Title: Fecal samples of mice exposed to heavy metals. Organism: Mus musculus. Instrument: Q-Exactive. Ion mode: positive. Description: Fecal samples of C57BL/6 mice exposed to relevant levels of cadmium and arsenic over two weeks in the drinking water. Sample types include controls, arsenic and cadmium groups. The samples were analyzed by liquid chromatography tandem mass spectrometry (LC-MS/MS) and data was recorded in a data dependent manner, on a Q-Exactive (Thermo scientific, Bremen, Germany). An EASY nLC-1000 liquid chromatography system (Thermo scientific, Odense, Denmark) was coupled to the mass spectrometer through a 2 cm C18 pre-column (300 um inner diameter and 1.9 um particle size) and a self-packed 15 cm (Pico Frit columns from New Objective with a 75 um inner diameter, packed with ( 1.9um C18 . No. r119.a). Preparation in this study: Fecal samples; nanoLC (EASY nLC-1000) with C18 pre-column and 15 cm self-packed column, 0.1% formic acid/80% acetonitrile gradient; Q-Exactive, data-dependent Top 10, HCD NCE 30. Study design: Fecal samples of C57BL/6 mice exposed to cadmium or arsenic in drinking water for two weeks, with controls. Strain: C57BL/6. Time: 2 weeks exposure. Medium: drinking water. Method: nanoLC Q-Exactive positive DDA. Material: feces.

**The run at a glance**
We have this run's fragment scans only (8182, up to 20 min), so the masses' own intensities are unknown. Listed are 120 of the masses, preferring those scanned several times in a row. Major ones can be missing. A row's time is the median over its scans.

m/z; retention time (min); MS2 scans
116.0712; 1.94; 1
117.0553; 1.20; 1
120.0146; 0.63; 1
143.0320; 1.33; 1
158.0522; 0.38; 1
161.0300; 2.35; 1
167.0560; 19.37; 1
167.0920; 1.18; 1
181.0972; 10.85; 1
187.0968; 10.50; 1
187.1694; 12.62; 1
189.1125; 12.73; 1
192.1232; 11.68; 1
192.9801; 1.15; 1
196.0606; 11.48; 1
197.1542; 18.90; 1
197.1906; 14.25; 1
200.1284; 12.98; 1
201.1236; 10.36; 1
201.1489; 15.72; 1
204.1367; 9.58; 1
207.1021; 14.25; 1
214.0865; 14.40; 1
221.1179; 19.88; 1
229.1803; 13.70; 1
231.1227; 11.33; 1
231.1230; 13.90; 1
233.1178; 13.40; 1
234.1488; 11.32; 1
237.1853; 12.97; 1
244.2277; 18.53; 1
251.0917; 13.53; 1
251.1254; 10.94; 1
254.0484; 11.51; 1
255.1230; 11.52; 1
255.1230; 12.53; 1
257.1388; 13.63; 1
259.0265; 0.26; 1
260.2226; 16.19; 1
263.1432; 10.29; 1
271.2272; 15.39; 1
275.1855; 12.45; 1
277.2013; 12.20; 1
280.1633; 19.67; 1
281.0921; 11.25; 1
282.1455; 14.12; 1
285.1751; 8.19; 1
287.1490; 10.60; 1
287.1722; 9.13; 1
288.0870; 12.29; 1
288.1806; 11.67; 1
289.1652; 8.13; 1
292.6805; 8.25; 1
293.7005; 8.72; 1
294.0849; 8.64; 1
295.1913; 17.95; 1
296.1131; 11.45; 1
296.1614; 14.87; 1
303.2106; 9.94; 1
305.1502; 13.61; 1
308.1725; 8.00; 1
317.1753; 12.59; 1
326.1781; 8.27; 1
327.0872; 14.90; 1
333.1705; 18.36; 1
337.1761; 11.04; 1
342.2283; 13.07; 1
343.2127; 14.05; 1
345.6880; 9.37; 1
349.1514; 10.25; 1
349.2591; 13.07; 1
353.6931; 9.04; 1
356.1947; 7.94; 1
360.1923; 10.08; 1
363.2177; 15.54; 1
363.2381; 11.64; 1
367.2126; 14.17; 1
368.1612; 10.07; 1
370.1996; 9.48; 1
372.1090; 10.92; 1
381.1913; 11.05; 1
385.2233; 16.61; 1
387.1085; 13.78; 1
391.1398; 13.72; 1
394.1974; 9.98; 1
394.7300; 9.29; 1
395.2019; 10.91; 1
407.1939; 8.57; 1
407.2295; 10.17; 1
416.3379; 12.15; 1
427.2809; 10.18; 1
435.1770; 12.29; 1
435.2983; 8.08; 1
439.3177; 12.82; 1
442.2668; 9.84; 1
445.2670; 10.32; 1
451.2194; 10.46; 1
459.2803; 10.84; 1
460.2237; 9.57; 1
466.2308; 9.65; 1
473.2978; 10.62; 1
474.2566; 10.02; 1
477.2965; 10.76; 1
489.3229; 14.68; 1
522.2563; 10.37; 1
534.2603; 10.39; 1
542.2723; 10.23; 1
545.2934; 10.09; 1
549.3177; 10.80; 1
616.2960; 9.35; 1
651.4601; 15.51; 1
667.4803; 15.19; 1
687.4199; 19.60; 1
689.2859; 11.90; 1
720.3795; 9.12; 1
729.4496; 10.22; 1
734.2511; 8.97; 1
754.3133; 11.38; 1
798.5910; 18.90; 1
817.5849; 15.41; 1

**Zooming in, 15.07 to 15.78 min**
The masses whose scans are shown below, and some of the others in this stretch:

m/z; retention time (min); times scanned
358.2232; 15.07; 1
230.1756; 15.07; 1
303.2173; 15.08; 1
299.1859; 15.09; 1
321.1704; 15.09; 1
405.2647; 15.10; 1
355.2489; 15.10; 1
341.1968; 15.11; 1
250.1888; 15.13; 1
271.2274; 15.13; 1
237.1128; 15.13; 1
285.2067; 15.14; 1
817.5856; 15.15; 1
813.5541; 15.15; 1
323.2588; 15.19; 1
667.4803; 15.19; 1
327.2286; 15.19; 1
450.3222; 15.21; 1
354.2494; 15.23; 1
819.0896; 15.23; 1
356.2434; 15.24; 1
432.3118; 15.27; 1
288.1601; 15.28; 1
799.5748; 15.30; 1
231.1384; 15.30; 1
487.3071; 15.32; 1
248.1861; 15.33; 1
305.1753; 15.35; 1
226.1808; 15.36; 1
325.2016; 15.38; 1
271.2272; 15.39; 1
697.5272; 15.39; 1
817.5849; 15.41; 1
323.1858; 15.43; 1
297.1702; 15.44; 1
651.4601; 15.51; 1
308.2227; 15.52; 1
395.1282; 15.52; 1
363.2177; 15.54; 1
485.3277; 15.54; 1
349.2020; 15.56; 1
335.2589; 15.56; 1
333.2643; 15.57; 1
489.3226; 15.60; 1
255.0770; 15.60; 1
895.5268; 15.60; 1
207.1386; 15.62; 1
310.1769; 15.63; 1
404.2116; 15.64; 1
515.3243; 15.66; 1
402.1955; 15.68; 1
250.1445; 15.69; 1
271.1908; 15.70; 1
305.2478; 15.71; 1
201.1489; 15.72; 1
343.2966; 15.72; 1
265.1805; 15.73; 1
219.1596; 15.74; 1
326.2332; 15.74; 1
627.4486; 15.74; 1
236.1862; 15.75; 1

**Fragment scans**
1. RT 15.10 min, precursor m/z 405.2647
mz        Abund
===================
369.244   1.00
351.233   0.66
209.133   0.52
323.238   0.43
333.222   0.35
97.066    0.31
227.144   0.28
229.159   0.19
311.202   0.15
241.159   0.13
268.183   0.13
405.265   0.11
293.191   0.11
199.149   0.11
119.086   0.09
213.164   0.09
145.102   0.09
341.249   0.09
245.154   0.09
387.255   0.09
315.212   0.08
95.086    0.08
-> Tentatively 7alpha,12alpha-dihydroxy-3-oxochol-4-en-24-oate, CC(CCC(=O)O)C1CCC2C3C(O)CC4=CC(=O)CCC4(C)C3CC(O)C12C or a related isomer (C24H36O5, [M+H]+). (p = 0.51).
Peak assignments: m/z 95.086 C7H11+ | m/z 97.066 C6H9O+ | m/z 119.086 C9H11+ | m/z 145.102 C11H13+ | m/z 199.149 C15H19+ | m/z 209.133 C16H17+ | m/z 213.164 C16H21+ | m/z 227.144 C16H19O+ | m/z 229.159 C16H21O+ | m/z 241.159 C17H21O+ | m/z 245.154 C16H21O2+ | m/z 268.183 C19H24O+• | m/z 293.191 C21H25O+ | m/z 311.202 C21H27O2+ | m/z 315.212 C24H27+ | m/z 323.238 C23H31O+ | m/z 333.222 C24H29O+ | m/z 341.249 C23H33O2+ loss of CH2O2 + H2O | m/z 351.233 C24H31O2+ loss of 3 H2O | m/z 369.244 C24H33O3+ loss of 2 H2O | m/z 387.255 C24H35O4+ loss of H2O | m/z 405.265 C24H37O5+ (precursor)
Possible structures for C24H36O5 [M+H]+ (probability): 7alpha,12alpha-dihydroxy-3-oxochol-4-en-24-oate, CC(CCC(=O)O)C1CCC2C3C(O)CC4=CC(=O)CCC4(C)C3CC(O)C12C (19%) | 3alpha,12alpha-Dihydroxy-6-oxo-5beta-chol-7-en-24-oic Acid, CC(CCC(=O)O)C1CCC2C3=CC(=O)C4CC(O)CCC4(C)C3CC(O)C21C (12%) | something else (69%)

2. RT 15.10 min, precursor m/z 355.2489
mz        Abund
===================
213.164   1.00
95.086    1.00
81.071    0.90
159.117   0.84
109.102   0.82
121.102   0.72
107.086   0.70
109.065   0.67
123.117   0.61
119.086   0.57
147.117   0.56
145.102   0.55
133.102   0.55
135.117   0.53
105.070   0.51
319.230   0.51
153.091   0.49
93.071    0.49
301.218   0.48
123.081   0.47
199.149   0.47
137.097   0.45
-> Ion formula C20H35O5+; adduct and structure open. This scan alone may not settle the call. (p = 0.97).
Peak assignments: m/z 81.071 C6H9+ | m/z 93.071 C7H9+ | m/z 95.086 C7H11+ | m/z 105.070 C8H9+ | m/z 107.086 C8H11+ | m/z 109.065 C7H9O+ | m/z 109.102 C8H13+ | m/z 119.086 C9H11+ | m/z 121.102 C9H13+ | m/z 123.081 C8H11O+ | m/z 123.117 C9H15+ | m/z 133.102 C10H13+ | m/z 135.117 C10H15+ | m/z 137.097 C9H13O+ | m/z 145.102 C11H13+ | m/z 147.117 C11H15+ | m/z 153.091 C9H13O2+ | m/z 159.117 C12H15+ | m/z 301.218 C20H29O2+ loss of 3 H2O

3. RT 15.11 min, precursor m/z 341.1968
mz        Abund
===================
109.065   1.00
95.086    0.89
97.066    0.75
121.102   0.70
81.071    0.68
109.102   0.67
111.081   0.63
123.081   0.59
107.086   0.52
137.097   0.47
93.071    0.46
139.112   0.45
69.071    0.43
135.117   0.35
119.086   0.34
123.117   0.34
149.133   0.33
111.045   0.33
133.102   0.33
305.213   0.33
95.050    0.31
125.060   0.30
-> Best ion formula, uncertain: C18H29O6+. (p = 0.80).
Peak assignments: m/z 69.071 C5H9+ | m/z 81.071 C6H9+ | m/z 93.071 C7H9+ | m/z 95.050 C6H7O+ | m/z 95.086 C7H11+ | m/z 97.066 C6H9O+ | m/z 107.086 C8H11+ | m/z 109.065 C7H9O+ | m/z 109.102 C8H13+ | m/z 111.045 C6H7O2+ | m/z 111.081 C7H11O+ | m/z 119.086 C9H11+ | m/z 121.102 C9H13+ | m/z 123.081 C8H11O+ | m/z 123.117 C9H15+ | m/z 125.060 C7H9O2+ | m/z 133.102 C10H13+ | m/z 135.117 C10H15+ | m/z 137.097 C9H13O+ | m/z 139.112 C9H15O+ | m/z 149.133 C11H17+

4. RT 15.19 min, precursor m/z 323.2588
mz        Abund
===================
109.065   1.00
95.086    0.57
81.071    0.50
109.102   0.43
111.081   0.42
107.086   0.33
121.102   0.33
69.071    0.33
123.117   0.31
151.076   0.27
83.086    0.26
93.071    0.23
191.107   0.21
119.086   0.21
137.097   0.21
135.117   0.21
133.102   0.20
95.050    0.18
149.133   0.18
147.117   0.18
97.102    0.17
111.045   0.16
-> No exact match. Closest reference: FA 18:2 ([M+H]+ 281.2475), shifted by +42.0106 (+C2H2O). Ion C20H35O3+, neutral C20H34O3. Treat the relationship as a lead only.
Peak assignments: m/z 69.071 C5H9+ | m/z 81.071 C6H9+ | m/z 83.086 C6H11+ | m/z 93.071 C7H9+ | m/z 95.050 C6H7O+ | m/z 95.086 C7H11+ | m/z 97.102 C7H13+ | m/z 107.086 C8H11+ | m/z 109.065 C7H9O+ | m/z 109.102 C8H13+ | m/z 111.045 C6H7O2+ | m/z 111.081 C7H11O+ | m/z 119.086 C9H11+ | m/z 121.102 C9H13+ | m/z 123.117 C9H15+ | m/z 133.102 C10H13+ | m/z 135.117 C10H15+ | m/z 137.097 C9H13O+ | m/z 147.117 C11H15+ | m/z 149.133 C11H17+ | m/z 151.076 C9H11O2+

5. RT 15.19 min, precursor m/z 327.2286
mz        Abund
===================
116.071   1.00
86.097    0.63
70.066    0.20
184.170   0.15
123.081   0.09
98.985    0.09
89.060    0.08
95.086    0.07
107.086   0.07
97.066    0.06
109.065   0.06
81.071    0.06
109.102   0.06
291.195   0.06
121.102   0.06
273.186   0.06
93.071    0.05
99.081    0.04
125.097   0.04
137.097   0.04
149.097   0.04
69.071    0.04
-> C17H31N2O4+; most likely C17H30N2O4 as [M+H]+. No structure assigned. (p = 1.00).
Peak assignments: m/z 70.066 C4H8N+ | m/z 81.071 C6H9+ | m/z 86.097 C5H12N+ | m/z 93.071 C7H9+ | m/z 95.086 C7H11+ | m/z 97.066 C6H9O+ | m/z 99.081 C6H11O+ | m/z 107.086 C8H11+ | m/z 109.065 C7H9O+ | m/z 109.102 C8H13+ | m/z 116.071 C5H10NO2+ | m/z 121.102 C9H13+ | m/z 123.081 C8H11O+ | m/z 125.097 C8H13O+ | m/z 137.097 C9H13O+ | m/z 149.097 C10H13O+ | m/z 184.170 C11H22NO+

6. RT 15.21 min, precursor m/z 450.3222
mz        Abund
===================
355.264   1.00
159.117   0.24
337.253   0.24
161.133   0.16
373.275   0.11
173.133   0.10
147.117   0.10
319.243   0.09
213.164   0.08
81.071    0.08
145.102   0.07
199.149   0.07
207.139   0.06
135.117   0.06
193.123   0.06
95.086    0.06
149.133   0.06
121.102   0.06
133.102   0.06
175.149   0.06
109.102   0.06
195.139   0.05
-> Ion formula C26H44NO5+; adduct and structure open. (p = 0.97). Class: Steroids and steroid derivatives.
Peak assignments: m/z 81.071 C6H9+ | m/z 95.086 C7H11+ | m/z 109.102 C8H13+ | m/z 121.102 C9H13+ | m/z 133.102 C10H13+ | m/z 135.117 C10H15+ | m/z 145.102 C11H13+ | m/z 147.117 C11H15+ | m/z 149.133 C11H17+ | m/z 159.117 C12H15+ | m/z 161.133 C12H17+ | m/z 173.133 C13H17+ | m/z 175.149 C13H19+ | m/z 193.123 C12H17O2+ | m/z 195.139 C12H19O2+ | m/z 199.149 C15H19+ | m/z 207.139 C13H19O2+ | m/z 213.164 C16H21+ | m/z 319.243 C24H31+ | m/z 337.253 C24H33O+ | m/z 355.264 C24H35O2+ | m/z 373.275 C24H37O3+ loss of C2H7NO2

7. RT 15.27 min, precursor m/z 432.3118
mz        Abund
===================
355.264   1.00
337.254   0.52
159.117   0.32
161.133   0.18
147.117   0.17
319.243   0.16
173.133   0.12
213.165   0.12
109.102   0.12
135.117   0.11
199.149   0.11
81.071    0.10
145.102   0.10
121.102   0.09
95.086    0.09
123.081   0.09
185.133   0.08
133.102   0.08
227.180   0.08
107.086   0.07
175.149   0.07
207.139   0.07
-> Ion formula C26H42NO4+; adduct and structure open. (p = 0.97).
Peak assignments: m/z 81.071 C6H9+ | m/z 95.086 C7H11+ | m/z 107.086 C8H11+ | m/z 109.102 C8H13+ | m/z 121.102 C9H13+ | m/z 123.081 C8H11O+ | m/z 133.102 C10H13+ | m/z 135.117 C10H15+ | m/z 145.102 C11H13+ | m/z 147.117 C11H15+ | m/z 159.117 C12H15+ | m/z 161.133 C12H17+ | m/z 173.133 C13H17+ | m/z 175.149 C13H19+ | m/z 185.133 C14H17+ | m/z 199.149 C15H19+ | m/z 207.139 C13H19O2+ | m/z 213.165 C16H21+ | m/z 227.180 C17H23+ | m/z 319.243 C24H31+ | m/z 337.254 C24H33O+ | m/z 355.264 C24H35O2+ loss of C2H7NO2

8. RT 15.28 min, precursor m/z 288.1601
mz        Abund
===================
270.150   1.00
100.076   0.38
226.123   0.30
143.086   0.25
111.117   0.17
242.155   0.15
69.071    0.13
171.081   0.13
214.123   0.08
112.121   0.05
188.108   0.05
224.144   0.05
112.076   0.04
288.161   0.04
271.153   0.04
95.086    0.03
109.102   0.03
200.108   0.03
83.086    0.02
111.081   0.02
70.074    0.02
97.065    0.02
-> Ion formula C17H22NO3+; adduct and structure open. (p = 1.00).
Peak assignments: m/z 69.071 C5H9+ | m/z 100.076 C5H10NO+ | m/z 111.117 C8H15+ | m/z 112.076 C6H10NO+ | m/z 143.086 C11H11+ | m/z 171.081 C12H11O+ | m/z 188.108 C12H14NO+ | m/z 214.123 C14H16NO+ loss of C3H6O2 | m/z 224.144 C16H18N+ loss of CH2O2 + H2O | m/z 226.123 C15H16NO+ loss of C2H6O2 | m/z 242.155 C16H20NO+ loss of CH2O2 | m/z 270.150 C17H20NO2+ loss of H2O | m/z 288.161 C17H22NO3+ (precursor)

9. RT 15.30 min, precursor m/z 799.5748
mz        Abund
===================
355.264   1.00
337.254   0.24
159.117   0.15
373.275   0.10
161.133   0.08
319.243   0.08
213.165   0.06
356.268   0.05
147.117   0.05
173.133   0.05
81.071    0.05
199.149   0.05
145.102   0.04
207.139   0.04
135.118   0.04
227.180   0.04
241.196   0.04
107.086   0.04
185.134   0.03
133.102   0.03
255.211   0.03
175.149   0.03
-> Ion formula C48H79O9+; adduct and structure open. This ion alone may not settle the call. (p = 0.91).
Peak assignments: m/z 81.071 C6H9+ | m/z 145.102 C11H13+ | m/z 147.117 C11H15+ | m/z 159.117 C12H15+ | m/z 161.133 C12H17+ | m/z 173.133 C13H17+ | m/z 199.149 C15H19+ | m/z 213.165 C16H21+ | m/z 319.243 C24H31+ | m/z 337.254 C24H33O+ | m/z 355.264 C24H35O2+ | m/z 373.275 C24H37O3+

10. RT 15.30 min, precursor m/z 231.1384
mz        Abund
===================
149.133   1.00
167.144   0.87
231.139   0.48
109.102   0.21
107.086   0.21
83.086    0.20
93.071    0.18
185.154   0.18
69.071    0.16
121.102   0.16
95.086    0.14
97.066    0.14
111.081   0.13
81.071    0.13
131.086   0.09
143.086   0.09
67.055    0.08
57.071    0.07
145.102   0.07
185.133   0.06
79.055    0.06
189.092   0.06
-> Ion formula C15H19O2+; adduct and structure open. (p = 0.99).
Peak assignments: m/z 57.071 C4H9+ | m/z 67.055 C5H7+ | m/z 69.071 C5H9+ | m/z 79.055 C6H7+ | m/z 81.071 C6H9+ | m/z 83.086 C6H11+ | m/z 93.071 C7H9+ | m/z 95.086 C7H11+ | m/z 97.066 C6H9O+ | m/z 107.086 C8H11+ | m/z 109.102 C8H13+ | m/z 111.081 C7H11O+ | m/z 121.102 C9H13+ | m/z 131.086 C10H11+ | m/z 143.086 C11H11+ loss of C4H8O2 | m/z 145.102 C11H13+ loss of C4H6O2 | m/z 149.133 C11H17+ loss of C4H2O2 | m/z 185.133 C14H17+ loss of CH2O2 | m/z 189.092 C12H13O2+ loss of C3H6 | m/z 231.139 C15H19O2+ (precursor)

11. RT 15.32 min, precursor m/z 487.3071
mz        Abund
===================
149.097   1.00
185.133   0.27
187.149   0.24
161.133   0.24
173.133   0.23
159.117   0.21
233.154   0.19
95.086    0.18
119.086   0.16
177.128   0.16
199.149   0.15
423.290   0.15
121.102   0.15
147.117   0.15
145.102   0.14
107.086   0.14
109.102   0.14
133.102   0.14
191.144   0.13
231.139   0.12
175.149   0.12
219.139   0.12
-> Ion formula C29H43O6+; adduct and structure open. (p = 1.00).
Peak assignments: m/z 95.086 C7H11+ | m/z 107.086 C8H11+ | m/z 109.102 C8H13+ | m/z 119.086 C9H11+ | m/z 121.102 C9H13+ | m/z 133.102 C10H13+ | m/z 145.102 C11H13+ | m/z 147.117 C11H15+ | m/z 149.097 C10H13O+ | m/z 159.117 C12H15+ | m/z 161.133 C12H17+ | m/z 173.133 C13H17+ | m/z 175.149 C13H19+ | m/z 177.128 C12H17O+ | m/z 185.133 C14H17+ | m/z 187.149 C14H19+ | m/z 191.144 C13H19O+ | m/z 199.149 C15H19+ | m/z 219.139 C14H19O2+ | m/z 231.139 C15H19O2+ | m/z 233.154 C15H21O2+

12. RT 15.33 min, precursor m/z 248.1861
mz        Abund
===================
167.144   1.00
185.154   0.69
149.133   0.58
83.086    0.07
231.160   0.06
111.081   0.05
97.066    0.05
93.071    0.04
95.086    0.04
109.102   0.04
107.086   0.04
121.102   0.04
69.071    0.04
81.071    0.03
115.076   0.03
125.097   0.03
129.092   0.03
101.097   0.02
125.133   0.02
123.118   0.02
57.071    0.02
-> C12H26NO4+; most likely C12H22O4 as [M+NH4]+. No structure assigned. (p = 0.99).
Peak assignments: m/z 69.071 C5H9+ | m/z 83.086 C6H11+ | m/z 93.071 C7H9+ | m/z 95.086 C7H11+ | m/z 97.066 C6H9O+ | m/z 107.086 C8H11+ | m/z 109.102 C8H13+ | m/z 111.081 C7H11O+ | m/z 121.102 C9H13+ | m/z 149.133 C11H17+ | m/z 167.144 C11H19O+ | m/z 185.154 C11H21O2+ loss of CH5NO2 | m/z 231.160 C12H23O4+ loss of NH3

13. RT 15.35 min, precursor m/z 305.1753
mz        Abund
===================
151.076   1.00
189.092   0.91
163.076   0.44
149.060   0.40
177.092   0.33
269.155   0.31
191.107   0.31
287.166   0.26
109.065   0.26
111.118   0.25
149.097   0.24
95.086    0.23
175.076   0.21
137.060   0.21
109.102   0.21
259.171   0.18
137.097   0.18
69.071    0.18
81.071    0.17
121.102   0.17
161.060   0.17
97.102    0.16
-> Ion formula C18H25O4+; adduct and structure open. (p = 1.00).
Peak assignments: m/z 69.071 C5H9+ | m/z 81.071 C6H9+ | m/z 95.086 C7H11+ | m/z 97.102 C7H13+ | m/z 109.065 C7H9O+ | m/z 109.102 C8H13+ | m/z 111.118 C8H15+ | m/z 121.102 C9H13+ | m/z 137.060 C8H9O2+ | m/z 137.097 C9H13O+ | m/z 149.060 C9H9O2+ | m/z 149.097 C10H13O+ | m/z 151.076 C9H11O2+ | m/z 161.060 C10H9O2+ | m/z 163.076 C10H11O2+ | m/z 175.076 C11H11O2+ | m/z 177.092 C11H13O2+ | m/z 189.092 C12H13O2+ | m/z 191.107 C12H15O2+ | m/z 259.171 C17H23O2+ loss of CH2O2 | m/z 269.155 C18H21O2+ loss of 2 H2O | m/z 287.166 C18H23O3+ loss of H2O

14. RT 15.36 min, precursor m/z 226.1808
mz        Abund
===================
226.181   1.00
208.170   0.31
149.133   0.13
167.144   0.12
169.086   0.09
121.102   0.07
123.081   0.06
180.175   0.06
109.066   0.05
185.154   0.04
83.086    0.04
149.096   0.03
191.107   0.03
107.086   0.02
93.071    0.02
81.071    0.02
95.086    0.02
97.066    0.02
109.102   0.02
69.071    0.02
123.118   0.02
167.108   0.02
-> Ion formula C13H24NO2+; adduct and structure open. (p = 0.95).
Peak assignments: m/z 69.071 C5H9+ | m/z 81.071 C6H9+ | m/z 83.086 C6H11+ | m/z 93.071 C7H9+ | m/z 95.086 C7H11+ | m/z 97.066 C6H9O+ | m/z 107.086 C8H11+ | m/z 109.066 C7H9O+ | m/z 109.102 C8H13+ | m/z 121.102 C9H13+ | m/z 123.081 C8H11O+ | m/z 123.118 C9H15+ | m/z 149.096 C10H13O+ | m/z 149.133 C11H17+ loss of C2H7NO2 | m/z 167.108 C10H15O2+ loss of C3H9N | m/z 167.144 C11H19O+ loss of C2H5NO | m/z 180.175 C12H22N+ loss of CH2O2 | m/z 185.154 C11H21O2+ loss of C2H3N | m/z 208.170 C13H22NO+ loss of H2O | m/z 226.181 C13H24NO2+ (precursor)

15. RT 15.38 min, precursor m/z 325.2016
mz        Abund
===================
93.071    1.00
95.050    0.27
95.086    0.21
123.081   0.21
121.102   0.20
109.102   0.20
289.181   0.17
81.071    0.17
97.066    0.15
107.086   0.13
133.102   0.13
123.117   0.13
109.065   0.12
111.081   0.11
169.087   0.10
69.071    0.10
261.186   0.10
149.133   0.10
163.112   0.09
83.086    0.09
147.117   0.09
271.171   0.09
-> Ion formula C18H29O5+; adduct and structure open. (p = 0.98).
Peak assignments: m/z 69.071 C5H9+ | m/z 81.071 C6H9+ | m/z 83.086 C6H11+ | m/z 93.071 C7H9+ | m/z 95.050 C6H7O+ | m/z 95.086 C7H11+ | m/z 97.066 C6H9O+ | m/z 107.086 C8H11+ | m/z 109.065 C7H9O+ | m/z 109.102 C8H13+ | m/z 111.081 C7H11O+ | m/z 121.102 C9H13+ | m/z 123.081 C8H11O+ | m/z 123.117 C9H15+ | m/z 133.102 C10H13+ | m/z 147.117 C11H15+ | m/z 149.133 C11H17+ | m/z 163.112 C11H15O+ | m/z 169.087 C9H13O3+ | m/z 261.186 C17H25O2+ loss of CH2O2 + H2O | m/z 271.171 C18H23O2+ loss of 3 H2O | m/z 289.181 C18H25O3+ loss of 2 H2O

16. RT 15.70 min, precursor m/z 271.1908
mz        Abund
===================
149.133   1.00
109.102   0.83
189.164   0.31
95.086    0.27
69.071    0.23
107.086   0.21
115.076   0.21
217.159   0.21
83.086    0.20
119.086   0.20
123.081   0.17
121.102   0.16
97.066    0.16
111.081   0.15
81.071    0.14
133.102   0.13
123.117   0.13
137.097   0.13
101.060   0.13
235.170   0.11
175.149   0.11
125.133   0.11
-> C15H27O4+; most likely C15H26O4 as [M+H]+. No structure assigned. (p = 0.91).
Peak assignments: m/z 69.071 C5H9+ | m/z 81.071 C6H9+ | m/z 83.086 C6H11+ | m/z 95.086 C7H11+ | m/z 97.066 C6H9O+ | m/z 101.060 C5H9O2+ | m/z 107.086 C8H11+ | m/z 109.102 C8H13+ | m/z 111.081 C7H11O+ | m/z 115.076 C6H11O2+ | m/z 119.086 C9H11+ | m/z 121.102 C9H13+ | m/z 123.081 C8H11O+ | m/z 123.117 C9H15+ | m/z 125.133 C9H17+ | m/z 133.102 C10H13+ | m/z 137.097 C9H13O+ | m/z 149.133 C11H17+ | m/z 175.149 C13H19+ | m/z 189.164 C14H21+ | m/z 217.159 C15H21O+ loss of 3 H2O | m/z 235.170 C15H23O2+ loss of 2 H2O

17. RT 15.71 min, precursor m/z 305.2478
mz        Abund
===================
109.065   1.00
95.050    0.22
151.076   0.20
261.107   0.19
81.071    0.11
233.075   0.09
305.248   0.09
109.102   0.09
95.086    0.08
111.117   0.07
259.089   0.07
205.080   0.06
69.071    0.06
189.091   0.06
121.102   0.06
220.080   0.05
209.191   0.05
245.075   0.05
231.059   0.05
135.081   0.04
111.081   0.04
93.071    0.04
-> Ion formula C20H33O2+; adduct and structure open. (p = 0.99).
Peak assignments: m/z 69.071 C5H9+ | m/z 81.071 C6H9+ | m/z 93.071 C7H9+ | m/z 95.050 C6H7O+ | m/z 95.086 C7H11+ | m/z 109.065 C7H9O+ | m/z 109.102 C8H13+ | m/z 111.081 C7H11O+ | m/z 111.117 C8H15+ | m/z 121.102 C9H13+ | m/z 135.081 C9H11O+ | m/z 151.076 C9H11O2+ | m/z 209.191 C14H25O+ loss of C6H8O | m/z 305.248 C20H33O2+ (precursor)

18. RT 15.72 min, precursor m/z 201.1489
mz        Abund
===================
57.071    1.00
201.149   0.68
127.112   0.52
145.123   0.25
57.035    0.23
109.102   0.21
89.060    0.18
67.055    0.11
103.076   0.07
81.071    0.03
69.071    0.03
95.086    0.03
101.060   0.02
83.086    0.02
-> Ion formula C11H21O3+; adduct and structure open. (p = 1.00).
Peak assignments: m/z 57.035 C3H5O+ | m/z 57.071 C4H9+ | m/z 67.055 C5H7+ | m/z 103.076 C5H11O2+ loss of C6H10O | m/z 109.102 C8H13+ loss of C3H8O3 | m/z 127.112 C8H15O+ loss of C3H6O2 | m/z 145.123 C8H17O2+ loss of C3H4O | m/z 201.149 C11H21O3+ (precursor)

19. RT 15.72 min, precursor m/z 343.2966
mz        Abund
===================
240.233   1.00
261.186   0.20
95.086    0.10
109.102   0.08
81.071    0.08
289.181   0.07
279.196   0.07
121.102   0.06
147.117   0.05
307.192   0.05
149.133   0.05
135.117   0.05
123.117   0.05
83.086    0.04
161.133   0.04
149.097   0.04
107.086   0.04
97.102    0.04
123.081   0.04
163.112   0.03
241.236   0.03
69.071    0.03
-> Ion formula C19H39N2O3+; adduct and structure open. (p = 1.00).
Peak assignments: m/z 81.071 C6H9+ | m/z 83.086 C6H11+ | m/z 95.086 C7H11+ | m/z 109.102 C8H13+ | m/z 121.102 C9H13+ | m/z 123.117 C9H15+ | m/z 135.117 C10H15+ | m/z 147.117 C11H15+ | m/z 149.133 C11H17+ | m/z 161.133 C12H17+ | m/z 240.233 C15H30NO+

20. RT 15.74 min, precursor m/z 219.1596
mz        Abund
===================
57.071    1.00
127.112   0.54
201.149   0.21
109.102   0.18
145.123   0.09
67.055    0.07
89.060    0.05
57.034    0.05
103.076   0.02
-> MG 8:0, C11H22O4, [M+H]+ (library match). Branching and the place of the chain on the backbone are not determined.
Peak assignments: m/z 57.034 C3H5O+ | m/z 57.071 C4H9+ | m/z 67.055 C5H7+ | m/z 89.060 C4H9O2+ | m/z 103.076 C5H11O2+ | m/z 109.102 C8H13+ | m/z 127.112 C8H15O+ loss of C3H8O3 | m/z 145.123 C8H17O2+ loss of C3H6O2 | m/z 201.149 C11H21O3+ loss of H2O

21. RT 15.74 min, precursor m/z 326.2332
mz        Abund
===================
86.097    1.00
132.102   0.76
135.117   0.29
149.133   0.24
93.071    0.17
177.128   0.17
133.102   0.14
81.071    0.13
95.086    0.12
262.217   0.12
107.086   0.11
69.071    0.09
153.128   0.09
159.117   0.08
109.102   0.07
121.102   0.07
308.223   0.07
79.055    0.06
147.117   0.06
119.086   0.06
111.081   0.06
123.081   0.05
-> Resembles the [M+H]+ spectrum of JA-L-Ile (CCC=CCC1C(=O)CCC1CC(=O)NC(C(=O)O)C(C)CC, m/z 324.2169); the precursor differs by +H2. So [M+H]+ of C18H31NO4. Treat the relationship as a lead only.
Peak assignments: m/z 69.071 C5H9+ | m/z 79.055 C6H7+ | m/z 81.071 C6H9+ | m/z 86.097 C5H12N+ | m/z 93.071 C7H9+ | m/z 95.086 C7H11+ | m/z 107.086 C8H11+ | m/z 109.102 C8H13+ | m/z 111.081 C7H11O+ | m/z 119.086 C9H11+ | m/z 121.102 C9H13+ | m/z 123.081 C8H11O+ | m/z 132.102 C6H14NO2+ | m/z 133.102 C10H13+ | m/z 135.117 C10H15+ | m/z 147.117 C11H15+ | m/z 149.133 C11H17+ | m/z 153.128 C10H17O+ | m/z 177.128 C12H17O+ | m/z 262.217 C17H28NO+ loss of CH2O2 + H2O | m/z 308.223 C18H30NO3+ loss of H2O

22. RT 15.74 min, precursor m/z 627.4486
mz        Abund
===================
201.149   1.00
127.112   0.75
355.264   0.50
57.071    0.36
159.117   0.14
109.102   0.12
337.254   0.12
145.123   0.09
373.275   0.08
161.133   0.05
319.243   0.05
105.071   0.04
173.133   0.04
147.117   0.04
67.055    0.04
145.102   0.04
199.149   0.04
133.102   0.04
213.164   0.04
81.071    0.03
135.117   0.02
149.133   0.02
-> Fragments with one fitting formula: 161.133 C12H17+, 159.117 C12H15+, 109.102 C8H13+, 57.071 C4H9+. Formula: undetermined. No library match.

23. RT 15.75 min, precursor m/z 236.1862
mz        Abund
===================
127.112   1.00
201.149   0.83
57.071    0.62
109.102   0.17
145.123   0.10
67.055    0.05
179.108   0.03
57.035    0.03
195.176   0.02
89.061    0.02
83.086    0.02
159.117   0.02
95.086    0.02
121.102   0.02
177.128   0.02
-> Elutes with scan 20, and together they fit one molecule, C11H22O4, as [M+H]+ there and [M+NH4]+ here. That would make the ion C11H26NO4+.
Peak assignments: m/z 57.071 C4H9+ | m/z 67.055 C5H7+ | m/z 109.102 C8H13+ | m/z 127.112 C8H15O+ | m/z 145.123 C8H17O2+ loss of C3H9NO2 | m/z 201.149 C11H21O3+ loss of H2O + NH3

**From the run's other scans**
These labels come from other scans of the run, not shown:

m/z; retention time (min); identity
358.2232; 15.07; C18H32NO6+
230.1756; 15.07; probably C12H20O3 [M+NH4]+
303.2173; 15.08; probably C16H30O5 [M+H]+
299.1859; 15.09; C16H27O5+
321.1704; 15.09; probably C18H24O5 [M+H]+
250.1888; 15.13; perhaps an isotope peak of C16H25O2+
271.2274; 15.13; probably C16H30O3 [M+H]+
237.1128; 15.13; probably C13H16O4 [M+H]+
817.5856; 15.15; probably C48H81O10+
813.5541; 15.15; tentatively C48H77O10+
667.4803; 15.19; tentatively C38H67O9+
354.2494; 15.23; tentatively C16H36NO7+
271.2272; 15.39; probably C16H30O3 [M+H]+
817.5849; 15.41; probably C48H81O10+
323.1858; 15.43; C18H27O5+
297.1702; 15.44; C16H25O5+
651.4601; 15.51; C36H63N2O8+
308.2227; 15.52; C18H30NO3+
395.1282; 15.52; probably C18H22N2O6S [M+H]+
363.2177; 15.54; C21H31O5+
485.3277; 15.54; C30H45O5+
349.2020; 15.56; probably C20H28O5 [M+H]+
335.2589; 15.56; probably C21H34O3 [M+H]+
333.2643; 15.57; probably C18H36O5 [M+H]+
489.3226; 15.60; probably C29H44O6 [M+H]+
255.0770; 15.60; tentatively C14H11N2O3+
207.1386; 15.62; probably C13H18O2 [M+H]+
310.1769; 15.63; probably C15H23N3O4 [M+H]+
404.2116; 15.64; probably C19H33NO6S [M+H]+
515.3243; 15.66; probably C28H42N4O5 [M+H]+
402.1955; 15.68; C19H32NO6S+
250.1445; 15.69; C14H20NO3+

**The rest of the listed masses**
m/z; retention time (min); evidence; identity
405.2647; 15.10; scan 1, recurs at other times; tentatively 7alpha,12alpha-dihydroxy-3-oxochol-4-en-24-oate or an isomer, C24H36O5 [M+H]+ (perhaps background, or a peak's tail)
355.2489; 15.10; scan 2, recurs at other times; probably C20H35O5+ (perhaps background, or a peak's tail)
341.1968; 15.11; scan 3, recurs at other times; tentatively C18H29O6+ (perhaps background, or a peak's tail)
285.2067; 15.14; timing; probably [M+H-H2O]+ of the molecule that gives 303.2173 (C16H30O5)
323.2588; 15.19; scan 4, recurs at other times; probably C20H34O3 [M+H]+ (perhaps background, or a peak's tail)
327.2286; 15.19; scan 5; probably C17H30N2O4 [M+H]+
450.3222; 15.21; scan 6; C26H44NO5+
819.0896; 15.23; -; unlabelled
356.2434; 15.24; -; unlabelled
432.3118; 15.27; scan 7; C26H42NO4+
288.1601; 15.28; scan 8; C17H22NO3+
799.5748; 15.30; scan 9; probably C48H79O9+
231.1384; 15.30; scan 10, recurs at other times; C15H19O2+ (perhaps background, or a peak's tail)
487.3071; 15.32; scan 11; C29H43O6+
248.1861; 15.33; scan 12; probably C12H22O4 [M+NH4]+
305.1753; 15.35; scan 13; C18H25O4+
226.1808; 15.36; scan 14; C13H24NO2+
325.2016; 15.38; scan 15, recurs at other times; C18H29O5+ (perhaps background, or a peak's tail)
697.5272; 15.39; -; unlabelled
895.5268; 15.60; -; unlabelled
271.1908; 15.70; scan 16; probably C15H26O4 [M+H]+
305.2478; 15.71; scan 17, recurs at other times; C20H33O2+ (perhaps background, or a peak's tail)
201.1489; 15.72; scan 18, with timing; probably [M+H-H2O]+ of the molecule that gives 219.1596 (putatively MG 8:0)
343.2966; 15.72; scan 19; C19H39N2O3+
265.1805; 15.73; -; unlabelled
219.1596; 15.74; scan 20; putatively MG 8:0, C11H22O4 [M+H]+
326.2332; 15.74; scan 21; probably C18H31NO4 [M+H]+
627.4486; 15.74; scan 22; unlabelled
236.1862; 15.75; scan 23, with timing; probably [M+NH4]+ of the molecule that gives 219.1596 (putatively MG 8:0)

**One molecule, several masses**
- At 15.08 min, 2 masses probably come from one molecule, C16H30O5: 303.2173 [M+H]+ and 285.2067 [M+H-H2O]+.
- At 15.74 min, 3 masses probably come from one molecule, putatively MG 8:0 (C11H22O4): 219.1596 [M+H]+, 236.1862 [M+NH4]+ and 201.1489 [M+H-H2O]+.